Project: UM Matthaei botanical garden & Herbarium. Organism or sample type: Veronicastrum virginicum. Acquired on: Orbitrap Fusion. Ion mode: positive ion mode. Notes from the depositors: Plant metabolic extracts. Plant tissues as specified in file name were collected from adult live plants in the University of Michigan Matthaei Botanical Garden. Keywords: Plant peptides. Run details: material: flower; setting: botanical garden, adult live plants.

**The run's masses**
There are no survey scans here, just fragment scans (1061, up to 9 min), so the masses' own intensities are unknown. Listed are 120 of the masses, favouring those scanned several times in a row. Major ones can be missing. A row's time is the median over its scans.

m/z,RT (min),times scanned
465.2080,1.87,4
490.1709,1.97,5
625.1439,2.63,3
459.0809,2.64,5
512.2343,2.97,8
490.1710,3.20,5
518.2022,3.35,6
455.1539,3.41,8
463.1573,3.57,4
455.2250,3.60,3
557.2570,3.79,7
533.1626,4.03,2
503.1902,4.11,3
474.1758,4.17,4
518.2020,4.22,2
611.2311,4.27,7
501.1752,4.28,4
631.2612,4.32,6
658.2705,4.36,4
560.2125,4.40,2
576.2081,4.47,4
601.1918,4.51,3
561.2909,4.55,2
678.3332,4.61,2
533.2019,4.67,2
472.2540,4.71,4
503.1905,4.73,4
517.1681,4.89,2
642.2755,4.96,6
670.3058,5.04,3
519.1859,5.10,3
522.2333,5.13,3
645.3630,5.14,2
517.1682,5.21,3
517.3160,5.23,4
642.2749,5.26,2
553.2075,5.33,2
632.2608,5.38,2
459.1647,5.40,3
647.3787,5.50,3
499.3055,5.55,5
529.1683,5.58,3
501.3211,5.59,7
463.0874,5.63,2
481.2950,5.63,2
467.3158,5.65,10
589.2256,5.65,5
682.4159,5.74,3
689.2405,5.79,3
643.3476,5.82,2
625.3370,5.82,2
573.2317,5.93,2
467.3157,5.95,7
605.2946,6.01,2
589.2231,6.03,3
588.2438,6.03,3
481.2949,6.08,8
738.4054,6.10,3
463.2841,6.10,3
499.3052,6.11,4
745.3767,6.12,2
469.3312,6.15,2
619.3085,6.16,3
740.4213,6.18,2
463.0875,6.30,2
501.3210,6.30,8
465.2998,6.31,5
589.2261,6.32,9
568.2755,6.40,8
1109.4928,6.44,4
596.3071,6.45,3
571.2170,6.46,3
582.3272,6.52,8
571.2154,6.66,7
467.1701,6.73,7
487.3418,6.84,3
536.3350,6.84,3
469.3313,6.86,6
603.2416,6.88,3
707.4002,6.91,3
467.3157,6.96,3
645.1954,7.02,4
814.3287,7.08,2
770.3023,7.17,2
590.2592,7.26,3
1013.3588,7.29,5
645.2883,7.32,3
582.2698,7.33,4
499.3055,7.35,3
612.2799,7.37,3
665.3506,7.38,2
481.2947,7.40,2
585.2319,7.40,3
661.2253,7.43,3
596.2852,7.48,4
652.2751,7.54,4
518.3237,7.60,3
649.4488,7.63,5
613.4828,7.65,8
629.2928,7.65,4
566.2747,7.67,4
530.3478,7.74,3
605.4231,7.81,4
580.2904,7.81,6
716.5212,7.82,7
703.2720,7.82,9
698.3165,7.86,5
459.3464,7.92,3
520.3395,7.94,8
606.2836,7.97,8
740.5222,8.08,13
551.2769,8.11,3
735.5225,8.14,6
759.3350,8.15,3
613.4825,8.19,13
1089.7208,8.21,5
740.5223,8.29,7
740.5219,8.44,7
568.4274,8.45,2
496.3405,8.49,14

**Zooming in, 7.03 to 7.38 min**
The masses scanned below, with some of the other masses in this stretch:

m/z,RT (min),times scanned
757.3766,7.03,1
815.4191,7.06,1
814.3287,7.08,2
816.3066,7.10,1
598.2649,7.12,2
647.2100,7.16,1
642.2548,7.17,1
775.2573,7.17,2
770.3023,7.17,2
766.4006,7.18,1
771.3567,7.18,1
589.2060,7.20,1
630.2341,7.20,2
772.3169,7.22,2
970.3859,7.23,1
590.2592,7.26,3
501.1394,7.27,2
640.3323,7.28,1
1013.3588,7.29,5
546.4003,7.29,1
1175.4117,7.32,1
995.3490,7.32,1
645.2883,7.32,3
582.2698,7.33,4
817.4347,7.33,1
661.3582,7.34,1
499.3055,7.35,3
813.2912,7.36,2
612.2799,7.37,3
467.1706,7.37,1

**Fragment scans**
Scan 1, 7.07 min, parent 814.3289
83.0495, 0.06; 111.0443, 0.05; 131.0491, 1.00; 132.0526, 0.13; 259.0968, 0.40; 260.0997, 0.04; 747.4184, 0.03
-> Low-mass fragments fit 111.0443 C6H7O2+, 83.0495 C5H7O+.

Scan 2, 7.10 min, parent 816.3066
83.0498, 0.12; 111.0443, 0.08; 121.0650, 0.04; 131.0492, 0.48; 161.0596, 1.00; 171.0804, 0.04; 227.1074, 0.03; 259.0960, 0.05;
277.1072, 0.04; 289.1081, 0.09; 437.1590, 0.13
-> Low-mass fragments fit 111.0443 C6H7O2+, 83.0498 C5H7O+.

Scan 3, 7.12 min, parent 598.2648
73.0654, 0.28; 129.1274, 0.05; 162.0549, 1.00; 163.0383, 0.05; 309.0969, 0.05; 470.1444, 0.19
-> Candidate ion formulas, none certain: C32H40NO10+, score 0.55. Under C32H40NO10+: assigned product ions: 470.1444 C24H24NO9+, 309.0969 C15H17O7+, 162.0549 C9H8NO2+, 129.1274 C8H17O+, 73.0654 C4H9O+.

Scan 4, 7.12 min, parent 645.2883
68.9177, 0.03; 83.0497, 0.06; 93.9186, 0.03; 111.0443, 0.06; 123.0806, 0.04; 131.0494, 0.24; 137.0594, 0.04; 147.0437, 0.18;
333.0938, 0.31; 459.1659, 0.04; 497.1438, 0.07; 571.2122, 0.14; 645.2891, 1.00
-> Tentative composition C32H46NaO12+. Another ion of the same compound would help confirm this.
Peak formulas, by exact mass: 83.0497 = C5H7O+; 111.0443 = C6H7O2+; 123.0806 = C8H11O+; 137.0594 = C8H9O2+; 147.0437 = C9H7O2+; 333.0938 = C15H18NaO7+; 645.2891 = C32H46NaO12+ (precursor)

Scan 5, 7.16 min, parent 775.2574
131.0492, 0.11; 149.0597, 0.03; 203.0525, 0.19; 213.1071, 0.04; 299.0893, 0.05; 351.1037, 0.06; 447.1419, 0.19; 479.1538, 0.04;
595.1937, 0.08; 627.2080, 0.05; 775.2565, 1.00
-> Ion C39H44NaO15+, likely [M+Na]+ of C39H44O15; structure open. Another ion of the same compound would help confirm this.
Peak formulas, by exact mass: 149.0597 = C9H9O2+; 203.0525 = C6H12NaO6+; 299.0893 = C15H16NaO5+; 351.1037 = C24H15O3+; 447.1419 = C24H24NaO7+; 595.1937 = C33H32NaO9+; 775.2565 = C39H44NaO15+ (precursor)

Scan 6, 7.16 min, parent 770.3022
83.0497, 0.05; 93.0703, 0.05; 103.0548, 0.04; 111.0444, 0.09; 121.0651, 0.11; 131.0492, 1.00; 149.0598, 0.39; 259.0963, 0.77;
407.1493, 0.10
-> Appears at about the same time as scan 5, and together they fit one molecule, C39H44O15, as [M+Na]+ there and [M+NH4]+ here. The ion is then C39H48NO15+.
Peak formulas, by exact mass: 83.0497 = C5H7O+; 93.0703 = C7H9+; 103.0548 = C8H7+; 111.0444 = C6H7O2+; 121.0651 = C8H9O+; 149.0598 = C9H9O2+; 259.0963 = C15H15O4+; 407.1493 = C24H23O6+

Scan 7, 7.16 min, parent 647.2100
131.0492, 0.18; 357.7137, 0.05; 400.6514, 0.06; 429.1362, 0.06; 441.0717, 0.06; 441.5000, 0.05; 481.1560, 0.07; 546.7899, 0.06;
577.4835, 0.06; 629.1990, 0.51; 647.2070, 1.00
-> Precursor loses H2O to 629.1990. Candidate ion formulas, none certain: C30H35N2O14+, score 0.20.

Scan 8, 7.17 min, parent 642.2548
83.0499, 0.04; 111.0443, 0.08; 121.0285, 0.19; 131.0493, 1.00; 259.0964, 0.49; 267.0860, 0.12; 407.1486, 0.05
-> Low-mass fragments fit 111.0443 C6H7O2+. Candidate ion formulas, none certain: C33H40NO12+, score 0.47.

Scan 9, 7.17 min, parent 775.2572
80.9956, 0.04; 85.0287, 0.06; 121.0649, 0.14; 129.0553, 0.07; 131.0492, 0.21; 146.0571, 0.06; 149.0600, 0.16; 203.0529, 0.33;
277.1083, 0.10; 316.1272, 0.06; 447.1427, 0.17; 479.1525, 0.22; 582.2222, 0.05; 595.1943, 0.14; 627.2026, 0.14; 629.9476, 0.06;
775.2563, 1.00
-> Ion C39H44NaO15+, likely [M+Na]+ of C39H44O15; structure open. Another ion of the same compound would help confirm this.
Peak formulas, by exact mass: 80.9956 = C2H2NaO2+; 85.0287 = C4H5O2+; 121.0649 = C8H9O+; 129.0553 = C6H9O3+; 149.0600 = C9H9O2+; 203.0529 = C6H12NaO6+; 277.1083 = C15H17O5+; 316.1272 = C16H21NaO5+•; 479.1525 = C21H28NaO11+; 582.2222 = C33H35NaO8+•; 595.1943 = C33H32NaO9+; 775.2563 = C39H44NaO15+ (precursor)

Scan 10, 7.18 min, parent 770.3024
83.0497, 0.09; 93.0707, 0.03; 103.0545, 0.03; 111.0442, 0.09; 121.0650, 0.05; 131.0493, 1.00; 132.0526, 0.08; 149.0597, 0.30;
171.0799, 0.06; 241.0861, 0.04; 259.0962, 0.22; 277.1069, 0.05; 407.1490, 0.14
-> Appears at about the same time as scan 5, and together they fit one molecule, C39H44O15, as [M+Na]+ there and [M+NH4]+ here. That would make the ion C39H48NO15+.
Peak formulas, by exact mass: 83.0497 = C5H7O+; 111.0442 = C6H7O2+; 121.0650 = C8H9O+; 149.0597 = C9H9O2+; 171.0799 = C12H11O+; 259.0962 = C15H15O4+; 277.1069 = C15H17O5+; 407.1490 = C24H23O6+

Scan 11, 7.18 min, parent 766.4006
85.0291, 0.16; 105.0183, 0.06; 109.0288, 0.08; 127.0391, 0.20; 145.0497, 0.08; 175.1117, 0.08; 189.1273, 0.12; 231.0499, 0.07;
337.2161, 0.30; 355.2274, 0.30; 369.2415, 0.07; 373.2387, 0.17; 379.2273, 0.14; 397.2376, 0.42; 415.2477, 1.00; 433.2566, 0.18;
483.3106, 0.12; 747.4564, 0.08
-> Low-mass fragments fit 109.0288 C6H5O2+, 105.0183 C3H5O4+, 85.0291 C4H5O2+.

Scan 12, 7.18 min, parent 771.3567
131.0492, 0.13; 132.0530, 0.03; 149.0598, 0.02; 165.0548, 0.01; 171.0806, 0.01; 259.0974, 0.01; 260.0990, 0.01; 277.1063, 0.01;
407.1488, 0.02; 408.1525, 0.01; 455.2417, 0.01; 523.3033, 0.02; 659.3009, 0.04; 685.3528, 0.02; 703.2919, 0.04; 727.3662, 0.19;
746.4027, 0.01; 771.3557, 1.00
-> Tentative composition C39H56NaO14+.
Peak formulas, by exact mass: 149.0598 = C9H9O2+; 165.0548 = C9H9O3+; 171.0806 = C12H11O+; 259.0974 = C15H15O4+; 523.3033 = C30H44NaO6+; 703.2919 = C34H48NaO14+; 727.3662 = C38H56NaO12+; 771.3557 = C39H56NaO14+ (precursor)

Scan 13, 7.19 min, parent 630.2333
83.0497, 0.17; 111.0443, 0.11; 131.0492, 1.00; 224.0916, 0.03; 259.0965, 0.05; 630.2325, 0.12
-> Low-mass fragments fit 111.0443 C6H7O2+, 83.0497 C5H7O+. Candidate ion formulas, none certain: C35H36NO10+, score 0.47.

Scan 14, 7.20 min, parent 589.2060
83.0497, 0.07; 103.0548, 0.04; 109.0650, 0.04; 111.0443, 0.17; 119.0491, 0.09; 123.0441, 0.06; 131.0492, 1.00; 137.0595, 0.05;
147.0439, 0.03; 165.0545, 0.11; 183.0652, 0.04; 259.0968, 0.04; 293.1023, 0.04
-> Candidate ion formulas, none certain: C33H33O10+, score 0.58. Top candidate: [M+H]+ of C33H32O10. Under C33H33O10+: assigned product ions: 183.0652 C9H11O4+, 165.0545 C9H9O3+, 137.0595 C8H9O2+, 123.0441 C7H7O2+, 119.0491 C8H7O+, 111.0443 C6H7O2+, 83.0497 C5H7O+.

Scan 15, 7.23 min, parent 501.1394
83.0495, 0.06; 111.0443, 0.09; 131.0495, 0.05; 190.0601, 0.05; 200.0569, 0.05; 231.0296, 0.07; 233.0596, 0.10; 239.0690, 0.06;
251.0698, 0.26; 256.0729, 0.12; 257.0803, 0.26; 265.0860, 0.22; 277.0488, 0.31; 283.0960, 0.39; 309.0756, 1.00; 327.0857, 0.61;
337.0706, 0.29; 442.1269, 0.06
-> Composition C25H25O11+; not identified further.
Peak formulas, by exact mass: 83.0495 = C5H7O+; 111.0443 = C6H7O2+; 231.0296 = C12H7O5+; 233.0596 = C16H9O2+; 251.0698 = C16H11O3+; 256.0729 = C15H12O4+•; 257.0803 = C15H13O4+; 265.0860 = C17H13O3+; 277.0488 = C17H9O4+; 283.0960 = C17H15O4+; 309.0756 = C18H13O5+; 327.0857 = C18H15O6+; 337.0706 = C19H13O6+

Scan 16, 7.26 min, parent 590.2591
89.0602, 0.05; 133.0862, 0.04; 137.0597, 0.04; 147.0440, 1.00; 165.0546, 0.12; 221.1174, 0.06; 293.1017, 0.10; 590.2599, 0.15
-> Tentative composition C30H40NO11+.
Peak formulas, by exact mass: 89.0602 = C4H9O2+; 133.0862 = C6H13O3+; 137.0597 = C8H9O2+; 147.0440 = C9H7O2+; 165.0546 = C9H9O3+; 221.1174 = C13H17O3+; 293.1017 = C15H17O6+; 590.2599 = C30H40NO11+ (precursor)

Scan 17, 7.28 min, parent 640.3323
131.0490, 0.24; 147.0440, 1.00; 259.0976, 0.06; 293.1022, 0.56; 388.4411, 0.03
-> Tentative composition C32H50NO12+.
Peak formulas, by exact mass: 147.0440 = C9H7O2+; 259.0976 = C15H15O4+; 293.1022 = C15H17O6+

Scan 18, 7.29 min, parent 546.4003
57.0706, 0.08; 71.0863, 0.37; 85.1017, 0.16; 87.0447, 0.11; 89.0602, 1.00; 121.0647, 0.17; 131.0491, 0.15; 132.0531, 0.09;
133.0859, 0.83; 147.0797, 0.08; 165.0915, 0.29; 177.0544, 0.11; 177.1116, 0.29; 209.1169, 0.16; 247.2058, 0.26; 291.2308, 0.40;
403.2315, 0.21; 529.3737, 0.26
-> [M+NH4]+ of C29H52O8; a weak lead is CCCCCCCCCc1ccc(OCCOCCOCCOCCOCCOCCOCCO)cc1 or something close to it. Class: Benzene and substituted derivatives.
Peak formulas, by exact mass: 57.0706 = C4H9+; 71.0863 = C5H11+; 85.1017 = C6H13+; 87.0447 = C4H7O2+; 121.0647 = C8H9O+; 165.0915 = C10H13O2+; 177.0544 = C10H9O3+; 209.1169 = C12H17O3+; 247.2058 = C17H27O+; 403.2315 = C20H35O8+; 529.3737 = C29H53O8+
Structure candidates for C29H52O8 [M+NH4]+, most likely first: CCCCCCCCCc1ccc(OCCOCCOCCOCCOCCOCCOCCO)cc1: 21%; CCCCCCC(C)(C)c1ccc(OCCOCCOCCOCCOCCOCCOCCO)cc1: 18%; none of these: 61%

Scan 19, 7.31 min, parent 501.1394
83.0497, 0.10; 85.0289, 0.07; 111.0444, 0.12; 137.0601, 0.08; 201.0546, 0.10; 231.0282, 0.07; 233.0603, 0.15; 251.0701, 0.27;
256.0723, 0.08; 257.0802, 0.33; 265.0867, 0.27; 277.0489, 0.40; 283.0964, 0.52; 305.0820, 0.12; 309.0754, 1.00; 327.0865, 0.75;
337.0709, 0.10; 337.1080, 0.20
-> Composition C25H25O11+; not identified further.
Peak formulas, by exact mass: 83.0497 = C5H7O+; 85.0289 = C4H5O2+; 111.0444 = C6H7O2+; 137.0601 = C8H9O2+; 201.0546 = C12H9O3+; 231.0282 = C12H7O5+; 233.0603 = C16H9O2+; 251.0701 = C16H11O3+; 257.0802 = C15H13O4+; 265.0867 = C17H13O3+; 277.0489 = C17H9O4+; 283.0964 = C17H15O4+; 305.0820 = C19H13O4+; 309.0754 = C18H13O5+; 327.0865 = C18H15O6+; 337.0709 = C19H13O6+; 337.1080 = C20H17O5+

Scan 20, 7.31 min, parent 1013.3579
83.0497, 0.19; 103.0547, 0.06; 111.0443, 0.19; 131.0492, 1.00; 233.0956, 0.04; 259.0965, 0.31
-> Low-mass fragments fit 111.0443 C6H7O2+, 103.0547 C8H7+, 83.0497 C5H7O+.

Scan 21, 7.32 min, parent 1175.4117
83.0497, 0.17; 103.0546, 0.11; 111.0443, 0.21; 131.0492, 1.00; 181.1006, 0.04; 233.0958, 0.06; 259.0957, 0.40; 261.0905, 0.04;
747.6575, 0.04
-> Low-mass fragments fit 111.0443 C6H7O2+, 103.0546 C8H7+, 83.0497 C5H7O+.

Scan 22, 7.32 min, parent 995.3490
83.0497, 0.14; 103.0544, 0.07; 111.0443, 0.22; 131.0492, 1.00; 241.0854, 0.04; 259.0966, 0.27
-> Low-mass fragments fit 111.0443 C6H7O2+, 103.0544 C8H7+, 83.0497 C5H7O+.

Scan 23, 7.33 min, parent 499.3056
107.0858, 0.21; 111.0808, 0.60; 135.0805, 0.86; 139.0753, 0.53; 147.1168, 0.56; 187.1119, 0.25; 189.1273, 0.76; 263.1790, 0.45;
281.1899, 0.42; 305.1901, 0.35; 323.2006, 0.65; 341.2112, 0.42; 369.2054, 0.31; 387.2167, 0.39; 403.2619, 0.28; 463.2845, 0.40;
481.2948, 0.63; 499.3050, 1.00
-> Composition C30H43O6+; not identified further. Class: Steroids and steroid derivatives.
Peak formulas, by exact mass: 107.0858 = C8H11+; 111.0808 = C7H11O+; 135.0805 = C9H11O+; 139.0753 = C8H11O2+; 147.1168 = C11H15+; 187.1119 = C13H15O+; 189.1273 = C13H17O+; 263.1790 = C20H23+; 281.1899 = C20H25O+; 305.1901 = C22H25O+; 323.2006 = C22H27O2+; 341.2112 = C22H29O3+; 369.2054 = C23H29O4+; 387.2167 = C23H31O5+; 463.2845 = C30H39O4+; 481.2948 = C30H41O5+; 499.3050 = C30H43O6+ (precursor)

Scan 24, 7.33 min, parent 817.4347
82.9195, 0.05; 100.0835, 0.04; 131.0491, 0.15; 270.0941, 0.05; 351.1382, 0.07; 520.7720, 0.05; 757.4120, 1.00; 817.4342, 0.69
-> Composition C42H66NaO14+; not identified further.
Peak formulas, by exact mass: 351.1382 = C25H19O2+; 757.4120 = C40H62NaO12+; 817.4342 = C42H66NaO14+ (precursor)
Structure candidates for C42H66O14 [M+Na]+, most likely first: CC(=O)OC1CC23CC24CCC(OC2OCC(O)C(OC5OCC(O)C(O)C5O)C2O)C(C)(C)C4CCC3C2(C)CC3OC(C(O)C(C)(C)O)=CC(C)C3C12C: 13%; CC(=O)OC(C)(C)C1OC23OC1CC(C)C2C1(C)CCC24CC25CCC(OC2OCC(O)C(OC6OCC(O)C(O)C6O)C2O)C(C)(C)C5CCC4C1(C)C3O: 3%; none of these: 84%

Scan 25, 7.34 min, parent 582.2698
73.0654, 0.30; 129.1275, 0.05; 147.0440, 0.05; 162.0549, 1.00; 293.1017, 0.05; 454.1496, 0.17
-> Candidate ion formulas, none certain: C32H40NO9+, score 0.61. Under C32H40NO9+: fragments: 454.1496 C24H24NO8+, 293.1017 C15H17O6+, 162.0549 C9H8NO2+, 147.0440 C9H7O2+, 129.1275 C8H17O+, 73.0654 C4H9O+.

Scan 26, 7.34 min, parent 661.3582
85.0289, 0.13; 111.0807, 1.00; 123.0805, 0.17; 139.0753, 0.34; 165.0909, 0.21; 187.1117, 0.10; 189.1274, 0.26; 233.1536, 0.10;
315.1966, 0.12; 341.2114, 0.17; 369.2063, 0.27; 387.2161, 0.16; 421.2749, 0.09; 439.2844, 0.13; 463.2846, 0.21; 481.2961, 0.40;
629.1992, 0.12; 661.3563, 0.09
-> Composition C36H53O11+; not identified further. Class: Steroids and steroid derivatives.
Peak formulas, by exact mass: 85.0289 = C4H5O2+; 111.0807 = C7H11O+; 123.0805 = C8H11O+; 139.0753 = C8H11O2+; 165.0909 = C10H13O2+; 187.1117 = C13H15O+; 189.1274 = C13H17O+; 233.1536 = C15H21O2+; 315.1966 = C20H27O3+; 341.2114 = C22H29O3+; 369.2063 = C23H29O4+; 387.2161 = C23H31O5+; 421.2749 = C28H37O3+; 439.2844 = C28H39O4+; 463.2846 = C30H39O4+; 481.2961 = C30H41O5+; 661.3563 = C36H53O11+ (precursor)

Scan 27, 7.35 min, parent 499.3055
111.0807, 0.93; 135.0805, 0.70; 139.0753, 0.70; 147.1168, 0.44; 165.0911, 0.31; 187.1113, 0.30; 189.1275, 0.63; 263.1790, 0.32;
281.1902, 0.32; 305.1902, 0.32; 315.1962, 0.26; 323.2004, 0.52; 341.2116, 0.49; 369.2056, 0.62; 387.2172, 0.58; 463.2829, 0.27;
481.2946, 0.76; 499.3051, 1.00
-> Composition C30H43O6+; not identified further. Class: Steroids and steroid derivatives.
Peak formulas, by exact mass: 111.0807 = C7H11O+; 135.0805 = C9H11O+; 139.0753 = C8H11O2+; 147.1168 = C11H15+; 165.0911 = C10H13O2+; 187.1113 = C13H15O+; 189.1275 = C13H17O+; 263.1790 = C20H23+; 281.1902 = C20H25O+; 305.1902 = C22H25O+; 315.1962 = C20H27O3+; 323.2004 = C22H27O2+; 341.2116 = C22H29O3+; 369.2056 = C23H29O4+; 387.2172 = C23H31O5+; 463.2829 = C30H39O4+; 481.2946 = C30H41O5+; 499.3051 = C30H43O6+ (precursor)

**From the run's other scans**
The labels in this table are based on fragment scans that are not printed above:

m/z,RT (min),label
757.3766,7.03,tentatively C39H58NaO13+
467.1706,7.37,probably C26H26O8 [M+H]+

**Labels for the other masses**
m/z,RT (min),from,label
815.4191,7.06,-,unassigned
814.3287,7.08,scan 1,unassigned
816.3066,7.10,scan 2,unassigned
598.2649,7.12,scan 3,unassigned
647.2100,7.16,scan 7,unassigned
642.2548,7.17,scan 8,unassigned
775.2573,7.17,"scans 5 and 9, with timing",probably [M+Na]+ of the molecule that gives 770.3023 (C39H44O15)
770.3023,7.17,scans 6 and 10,probably C39H44O15 [M+NH4]+
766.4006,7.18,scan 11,unassigned
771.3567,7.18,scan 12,tentatively C39H56NaO14+
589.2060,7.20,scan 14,unassigned
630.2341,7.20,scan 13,unassigned
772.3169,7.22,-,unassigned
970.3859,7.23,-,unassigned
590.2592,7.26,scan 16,tentatively C30H40NO11+
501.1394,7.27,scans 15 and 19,C25H25O11+
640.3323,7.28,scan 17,tentatively C32H50NO12+
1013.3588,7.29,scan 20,unassigned
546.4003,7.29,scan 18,"tentatively CCCCCCCCCc1ccc(OCCOCCOCCOCCOCCOCCOCCO)cc1 or an isomer, C29H52O8 [M+NH4]+, usually a lab contaminant"
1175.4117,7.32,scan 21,unassigned
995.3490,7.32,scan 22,unassigned
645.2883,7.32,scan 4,tentatively C32H46NaO12+
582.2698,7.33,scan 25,unassigned
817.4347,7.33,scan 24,C42H66NaO14+
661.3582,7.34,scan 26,C36H53O11+
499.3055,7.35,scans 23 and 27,C30H43O6+
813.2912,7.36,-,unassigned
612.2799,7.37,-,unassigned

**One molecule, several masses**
- At 7.17 min, 2 masses probably come from one molecule, C39H44O15: 770.3023 [M+NH4]+ and 775.2573 [M+Na]+.